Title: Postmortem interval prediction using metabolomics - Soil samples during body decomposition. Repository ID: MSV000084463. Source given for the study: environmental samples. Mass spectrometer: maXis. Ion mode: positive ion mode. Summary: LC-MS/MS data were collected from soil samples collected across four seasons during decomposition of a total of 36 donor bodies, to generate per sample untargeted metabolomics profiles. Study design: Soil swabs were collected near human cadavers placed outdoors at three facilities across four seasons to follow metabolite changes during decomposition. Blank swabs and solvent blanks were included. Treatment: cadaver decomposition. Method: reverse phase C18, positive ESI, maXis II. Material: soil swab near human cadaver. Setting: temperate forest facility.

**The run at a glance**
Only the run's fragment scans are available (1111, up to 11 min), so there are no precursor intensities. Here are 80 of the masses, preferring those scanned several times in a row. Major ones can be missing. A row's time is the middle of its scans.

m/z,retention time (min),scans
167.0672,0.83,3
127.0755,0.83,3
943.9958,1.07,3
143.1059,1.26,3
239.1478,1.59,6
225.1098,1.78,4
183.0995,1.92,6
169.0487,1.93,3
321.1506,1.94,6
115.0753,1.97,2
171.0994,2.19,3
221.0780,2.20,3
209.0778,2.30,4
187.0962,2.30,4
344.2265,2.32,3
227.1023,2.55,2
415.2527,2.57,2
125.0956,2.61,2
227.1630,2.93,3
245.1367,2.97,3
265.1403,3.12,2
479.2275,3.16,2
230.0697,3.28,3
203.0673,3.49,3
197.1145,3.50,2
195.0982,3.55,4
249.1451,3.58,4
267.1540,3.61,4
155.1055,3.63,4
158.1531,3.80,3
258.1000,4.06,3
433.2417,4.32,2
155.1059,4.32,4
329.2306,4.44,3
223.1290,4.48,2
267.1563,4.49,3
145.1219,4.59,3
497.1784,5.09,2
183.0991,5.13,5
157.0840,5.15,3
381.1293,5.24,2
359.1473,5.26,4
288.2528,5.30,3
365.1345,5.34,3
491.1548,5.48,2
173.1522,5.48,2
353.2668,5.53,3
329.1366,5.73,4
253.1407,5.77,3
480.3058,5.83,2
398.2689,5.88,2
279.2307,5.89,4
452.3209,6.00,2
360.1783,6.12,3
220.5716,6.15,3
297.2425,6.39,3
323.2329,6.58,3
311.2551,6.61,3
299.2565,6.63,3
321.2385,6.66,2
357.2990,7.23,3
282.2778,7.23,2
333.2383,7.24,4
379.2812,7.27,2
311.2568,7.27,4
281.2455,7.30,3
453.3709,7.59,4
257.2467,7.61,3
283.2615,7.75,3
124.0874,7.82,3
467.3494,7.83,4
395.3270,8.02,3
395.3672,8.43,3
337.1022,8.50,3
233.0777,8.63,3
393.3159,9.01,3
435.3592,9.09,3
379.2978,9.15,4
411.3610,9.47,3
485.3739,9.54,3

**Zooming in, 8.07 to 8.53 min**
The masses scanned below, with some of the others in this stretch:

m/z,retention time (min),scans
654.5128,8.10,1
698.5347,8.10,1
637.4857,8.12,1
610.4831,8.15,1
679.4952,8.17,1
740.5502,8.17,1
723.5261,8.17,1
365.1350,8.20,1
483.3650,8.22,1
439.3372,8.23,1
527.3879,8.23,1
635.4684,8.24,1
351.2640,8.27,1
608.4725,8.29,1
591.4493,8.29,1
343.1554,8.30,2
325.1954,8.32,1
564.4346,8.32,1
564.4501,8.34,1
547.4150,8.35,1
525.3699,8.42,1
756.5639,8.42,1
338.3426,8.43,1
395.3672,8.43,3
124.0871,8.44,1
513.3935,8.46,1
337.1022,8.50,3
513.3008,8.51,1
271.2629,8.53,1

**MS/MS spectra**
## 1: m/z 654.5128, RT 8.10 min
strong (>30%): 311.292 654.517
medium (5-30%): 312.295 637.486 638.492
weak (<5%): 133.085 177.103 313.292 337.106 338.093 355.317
Likely CCCCCCCCCCCCCCCCCC(=O)OCCOCCOCCOCCOCCOCCOCCOCCO or a close isomer (C34H68O10, [M+NH4]+). Likely class: Fatty Acyls.
Peak formulas, by exact mass:
311.292 = C20H39O2+
637.486 = C34H69O10+ loss of NH3
654.517 = precursor

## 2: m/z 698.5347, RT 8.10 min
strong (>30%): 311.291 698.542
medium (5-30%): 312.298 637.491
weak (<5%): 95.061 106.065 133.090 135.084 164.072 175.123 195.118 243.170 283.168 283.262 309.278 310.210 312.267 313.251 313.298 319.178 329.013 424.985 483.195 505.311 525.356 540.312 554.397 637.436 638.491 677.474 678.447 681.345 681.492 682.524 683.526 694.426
[M+NH4]+ of C36H72O11; a weak lead is CCCCCCCCCCCCCCCCCC(=O)OCCOCCOCCOCCOCCOCCOCCOCCOCCO or something close to it. Likely class: Fatty Acyls.
Peak formulas, by exact mass:
311.291 = C20H39O2+
637.491 = C34H69O10+ loss of C2H7NO
698.542 = precursor

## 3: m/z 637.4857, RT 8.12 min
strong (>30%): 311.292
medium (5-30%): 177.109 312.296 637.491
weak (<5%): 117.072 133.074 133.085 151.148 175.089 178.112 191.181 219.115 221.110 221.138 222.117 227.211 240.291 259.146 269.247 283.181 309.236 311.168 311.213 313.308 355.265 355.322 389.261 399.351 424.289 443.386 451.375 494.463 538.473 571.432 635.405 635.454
Appears at about the same time as scan 1, and together they fit one molecule, C34H68O10, as [M+NH4]+ there and [M+H]+ here. [M+H]+ of C34H68O10; a weak lead is CCCCCCCCCCCCCCCCCC(=O)OCCOCCOCCOCCOCCOCCOCCOCCO or something close to it.
Peak formulas, by exact mass:
311.292 = C20H39O2+
637.491 = precursor

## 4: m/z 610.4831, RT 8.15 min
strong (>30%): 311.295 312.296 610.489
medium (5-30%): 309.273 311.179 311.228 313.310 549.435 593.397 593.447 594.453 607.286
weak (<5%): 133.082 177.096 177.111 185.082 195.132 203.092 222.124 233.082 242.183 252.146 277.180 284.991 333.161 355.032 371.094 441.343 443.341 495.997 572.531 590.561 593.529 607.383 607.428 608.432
C32H68NO9+; most likely C32H64O9 as [M+NH4]+. No structure assigned. Likely class: Fatty Acyls. A better scan would help confirm this.
Candidates for C32H64O9 [M+NH4]+, with the chance of each:
CCCCCCCCCCCCCCCCCC(=O)OCCOCCOCCOCCOCCOCCOCCO: 46%
none of these: 54%
Peak formulas, by exact mass:
185.082 = C9H13O4+
203.092 = C9H15O5+
252.146 = C10H22NO6+
311.295 = C20H39O2+
313.310 = C20H41O2+
549.435 = C30H61O8+ loss of C2H7NO
594.453 = C31H64NO9+ loss of CH4
610.489 = precursor

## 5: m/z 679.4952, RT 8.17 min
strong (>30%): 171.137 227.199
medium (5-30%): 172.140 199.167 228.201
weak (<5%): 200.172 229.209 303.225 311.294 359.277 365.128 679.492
Likely CCCCCCCCCCCC(=O)OCCOCCOCCOCCOCCOCCOCCOCCOC(=O)CCCCCCC or a close isomer (C36H70O11, [M+H]+).
Peak formulas, by exact mass:
171.137 = C10H19O2+
227.199 = C14H27O2+
679.492 = precursor

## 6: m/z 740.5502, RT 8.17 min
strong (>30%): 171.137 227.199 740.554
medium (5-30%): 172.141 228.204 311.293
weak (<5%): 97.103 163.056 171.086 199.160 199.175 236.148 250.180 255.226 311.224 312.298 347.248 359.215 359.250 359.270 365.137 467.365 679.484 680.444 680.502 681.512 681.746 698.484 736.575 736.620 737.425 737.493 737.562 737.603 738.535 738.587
C38H78NO12+; most likely C38H74O12 as [M+NH4]+. No structure assigned.
Candidates for C38H74O12 [M+NH4]+, with the chance of each:
CCCCCCCCCCCC(=O)OCCOCCOCCOCCOCCOCCOCCOCCOCCOC(=O)CCCCCCC: 51%
CCCCCCCCCCCC(=O)OCCOCCOCCOCCOCCOCCOCCOCCOCCOC(=O)C(CC)CCCC: 4%
none of these: 45%
Peak formulas, by exact mass:
171.137 = C10H19O2+
227.199 = C14H27O2+
311.293 = C20H39O2+
740.554 = precursor

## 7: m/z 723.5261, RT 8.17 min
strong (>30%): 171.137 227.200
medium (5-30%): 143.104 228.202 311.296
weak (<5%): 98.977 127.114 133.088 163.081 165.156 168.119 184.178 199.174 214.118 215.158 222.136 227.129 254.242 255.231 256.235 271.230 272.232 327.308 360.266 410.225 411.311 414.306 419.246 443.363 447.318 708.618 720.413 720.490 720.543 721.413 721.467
Appears at about the same time as scan 6, and together they fit one molecule, C38H74O12, as [M+NH4]+ there and [M+H]+ here. So this ion is probably C38H75O12+.
Peak formulas, by exact mass:
133.088 = C6H13O3+
171.137 = C10H19O2+
227.200 = C14H27O2+
255.231 = C16H31O2+
311.296 = C20H39O2+

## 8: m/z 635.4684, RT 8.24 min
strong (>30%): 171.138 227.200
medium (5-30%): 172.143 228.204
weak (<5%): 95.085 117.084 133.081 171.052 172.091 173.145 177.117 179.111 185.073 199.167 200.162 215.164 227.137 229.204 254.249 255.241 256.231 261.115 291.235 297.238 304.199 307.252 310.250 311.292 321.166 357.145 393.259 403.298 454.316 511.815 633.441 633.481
[M+H]+ of C34H66O10; a weak lead is CCCCCCCCCCCC(=O)OCCOCCOCCOCCOCCOCCOCCOC(=O)CCCCCCC or something close to it.
Peak formulas, by exact mass:
171.138 = C10H19O2+
227.200 = C14H27O2+

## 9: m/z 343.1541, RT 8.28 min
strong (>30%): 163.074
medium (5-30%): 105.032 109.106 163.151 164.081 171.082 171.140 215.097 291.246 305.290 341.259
Likely Di(propylene glycol) dibenzoate, CC(COCC(C)OC(=O)c1ccccc1)OC(=O)c1ccccc1 (C20H22O5, [M+H]+).
Candidates for C20H22O5 [M+H]+, with the chance of each:
Di(propylene glycol) dibenzoate, CC(COCC(C)OC(=O)c1ccccc1)OC(=O)c1ccccc1: 73%
3-(3-benzoyloxypropoxy)propyl benzoate, O=C(OCCCOCCCOC(=O)c1ccccc1)c1ccccc1: 8%
2-(2-benzoyloxypropoxy)propyl benzoate, CC(COC(=O)c1ccccc1)OCC(C)OC(=O)c1ccccc1: 6%
none of these: 13%
Peak formulas, by exact mass:
105.032 = C7H5O+ benzoyl
163.074 = C10H11O2+ (piece *CC(C)OC(=O)c1ccccc1)
171.082 = C12H11O+ loss of C8H12O4

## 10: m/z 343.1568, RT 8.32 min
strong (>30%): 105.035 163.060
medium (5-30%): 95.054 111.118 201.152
Tentatively Di(propylene glycol) dibenzoate, CC(COCC(C)OC(=O)c1ccccc1)OC(=O)c1ccccc1 (C20H22O5, [M+H]+). A better scan would help confirm this.
Candidates for C20H22O5 [M+H]+, with the chance of each:
Di(propylene glycol) dibenzoate, CC(COCC(C)OC(=O)c1ccccc1)OC(=O)c1ccccc1: 50%
2-(2-benzoyloxypropoxy)propyl benzoate, CC(COC(=O)c1ccccc1)OCC(C)OC(=O)c1ccccc1: 9%
3-(3-benzoyloxypropoxy)propyl benzoate, O=C(OCCCOCCCOC(=O)c1ccccc1)c1ccccc1: 8%
2-(1-benzoyloxypropan-2-yloxy)propyl benzoate, CC(COC(=O)c1ccccc1)OC(C)COC(=O)c1ccccc1: 7%
none of these: 26%
Peak formulas, by exact mass:
105.035 = C7H5O+
111.118 = C8H15+
163.060 = C6H11O5+ loss of C14H12

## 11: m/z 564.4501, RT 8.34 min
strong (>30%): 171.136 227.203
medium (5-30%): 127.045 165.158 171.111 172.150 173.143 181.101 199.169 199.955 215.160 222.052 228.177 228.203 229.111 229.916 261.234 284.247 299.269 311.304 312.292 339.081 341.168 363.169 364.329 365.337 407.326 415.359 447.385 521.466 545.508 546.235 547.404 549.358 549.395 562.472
Best ion formula, uncertain: C30H62NO8+. A better scan would help confirm this.

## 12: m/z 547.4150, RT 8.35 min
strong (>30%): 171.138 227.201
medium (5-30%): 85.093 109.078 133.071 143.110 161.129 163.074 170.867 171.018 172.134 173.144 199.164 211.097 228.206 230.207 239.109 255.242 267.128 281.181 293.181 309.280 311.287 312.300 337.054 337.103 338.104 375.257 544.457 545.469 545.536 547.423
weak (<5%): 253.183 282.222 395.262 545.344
[M+H]+ of C30H58O8; a weak lead is CCCCCCCCCCCC(=O)OCCOCCOCCOCCOCCOC(=O)CCCCCCC or something close to it. Likely class: Glycerolipids. A better scan would help confirm this.
Peak formulas, by exact mass:
163.074 = C10H11O2+
171.138 = C10H19O2+
211.097 = C11H15O4+
227.201 = C14H27O2+
253.183 = C15H25O3+
309.280 = C20H37O2+
395.262 = C19H39O8+ loss of C11H20
547.423 = precursor

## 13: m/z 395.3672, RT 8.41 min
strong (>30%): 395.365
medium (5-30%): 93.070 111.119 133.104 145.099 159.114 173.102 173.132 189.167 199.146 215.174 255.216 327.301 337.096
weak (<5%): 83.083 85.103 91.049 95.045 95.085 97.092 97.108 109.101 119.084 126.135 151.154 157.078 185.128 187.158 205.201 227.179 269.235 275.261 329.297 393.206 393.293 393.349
Best ion formula, uncertain: C29H47+. A better scan would help confirm this.

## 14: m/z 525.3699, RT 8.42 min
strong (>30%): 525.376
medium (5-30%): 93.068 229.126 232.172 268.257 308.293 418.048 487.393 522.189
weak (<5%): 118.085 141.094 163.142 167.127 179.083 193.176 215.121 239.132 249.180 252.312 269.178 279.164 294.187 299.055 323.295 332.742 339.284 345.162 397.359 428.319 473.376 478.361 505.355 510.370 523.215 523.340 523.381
Best ion formula, uncertain: C28H54NaO7+. This ion alone may not settle the call.

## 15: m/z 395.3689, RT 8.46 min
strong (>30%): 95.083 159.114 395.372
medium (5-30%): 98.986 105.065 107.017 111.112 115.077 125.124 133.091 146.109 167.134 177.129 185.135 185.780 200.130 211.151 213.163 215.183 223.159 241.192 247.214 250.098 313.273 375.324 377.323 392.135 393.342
Best ion formula, uncertain: C29H47+. A better scan would help confirm this. Much of the strong signal is not assigned to this ion.

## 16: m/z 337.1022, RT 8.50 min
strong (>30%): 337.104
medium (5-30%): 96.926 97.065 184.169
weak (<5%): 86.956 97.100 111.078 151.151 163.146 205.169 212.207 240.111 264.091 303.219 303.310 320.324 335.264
Best ion formula, uncertain: C18H18NaO5+. This ion alone may not settle the call.

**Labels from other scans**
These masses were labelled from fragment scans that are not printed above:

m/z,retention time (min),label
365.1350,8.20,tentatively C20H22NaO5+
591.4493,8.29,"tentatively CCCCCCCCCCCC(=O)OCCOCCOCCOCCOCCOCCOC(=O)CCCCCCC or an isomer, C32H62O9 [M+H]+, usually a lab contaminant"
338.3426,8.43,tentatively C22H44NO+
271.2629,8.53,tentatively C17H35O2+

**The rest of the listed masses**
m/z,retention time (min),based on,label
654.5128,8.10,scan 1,"likely CCCCCCCCCCCCCCCCCC(=O)OCCOCCOCCOCCOCCOCCOCCOCCO or an isomer, C34H68O10 [M+NH4]+, usually a lab contaminant"
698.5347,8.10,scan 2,"tentatively CCCCCCCCCCCCCCCCCC(=O)OCCOCCOCCOCCOCCOCCOCCOCCOCCO or an isomer, C36H72O11 [M+NH4]+, usually a lab contaminant"
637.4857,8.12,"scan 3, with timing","probably [M+H]+ of the molecule that gives 654.5128 (C34H68O10), usually a lab contaminant"
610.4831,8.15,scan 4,probably C32H64O9 [M+NH4]+
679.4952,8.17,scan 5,"likely CCCCCCCCCCCC(=O)OCCOCCOCCOCCOCCOCCOCCOCCOC(=O)CCCCCCC or an isomer, C36H70O11 [M+H]+, usually a lab contaminant"
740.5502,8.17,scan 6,probably C38H74O12 [M+NH4]+
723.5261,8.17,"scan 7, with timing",probably [M+H]+ of the molecule that gives 740.5502 (C38H74O12)
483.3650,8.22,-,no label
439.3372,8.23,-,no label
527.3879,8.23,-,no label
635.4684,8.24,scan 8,"tentatively CCCCCCCCCCCC(=O)OCCOCCOCCOCCOCCOCCOCCOC(=O)CCCCCCC or an isomer, C34H66O10 [M+H]+, usually a lab contaminant"
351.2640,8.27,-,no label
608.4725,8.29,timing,"probably [M+NH4]+ of the molecule that gives 591.4493 (C32H62O9), usually a lab contaminant"
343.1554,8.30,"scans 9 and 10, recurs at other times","likely Di(propylene glycol) dibenzoate, C20H22O5 [M+H]+, usually a lab contaminant (perhaps background, or a peak's tail)"
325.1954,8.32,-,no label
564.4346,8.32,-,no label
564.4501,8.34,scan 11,tentatively C30H62NO8+
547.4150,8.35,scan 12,"tentatively CCCCCCCCCCCC(=O)OCCOCCOCCOCCOCCOC(=O)CCCCCCC or an isomer, C30H58O8 [M+H]+, usually a lab contaminant"
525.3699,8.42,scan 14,tentatively C28H54NaO7+
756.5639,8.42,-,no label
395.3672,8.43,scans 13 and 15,tentatively C29H47+
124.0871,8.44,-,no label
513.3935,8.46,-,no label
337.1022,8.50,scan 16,tentatively C18H18NaO5+
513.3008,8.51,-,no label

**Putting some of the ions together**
- At 8.10 min, 2 masses probably come from one molecule, likely CCCCCCCCCCCCCCCCCC(=O)OCCOCCOCCOCCOCCOCCOCCOCCO or an isomer (C34H68O10), usually a lab contaminant: 654.5128 [M+NH4]+ and 637.4857 [M+H]+.
- At 8.17 min, 2 masses probably come from one molecule, C38H74O12: 740.5502 [M+NH4]+ and 723.5261 [M+H]+.
- At 8.29 min, 2 masses probably come from one molecule, tentatively CCCCCCCCCCCC(=O)OCCOCCOCCOCCOCCOCCOC(=O)CCCCCCC or an isomer (C32H62O9), usually a lab contaminant: 591.4493 [M+H]+ and 608.4725 [M+NH4]+.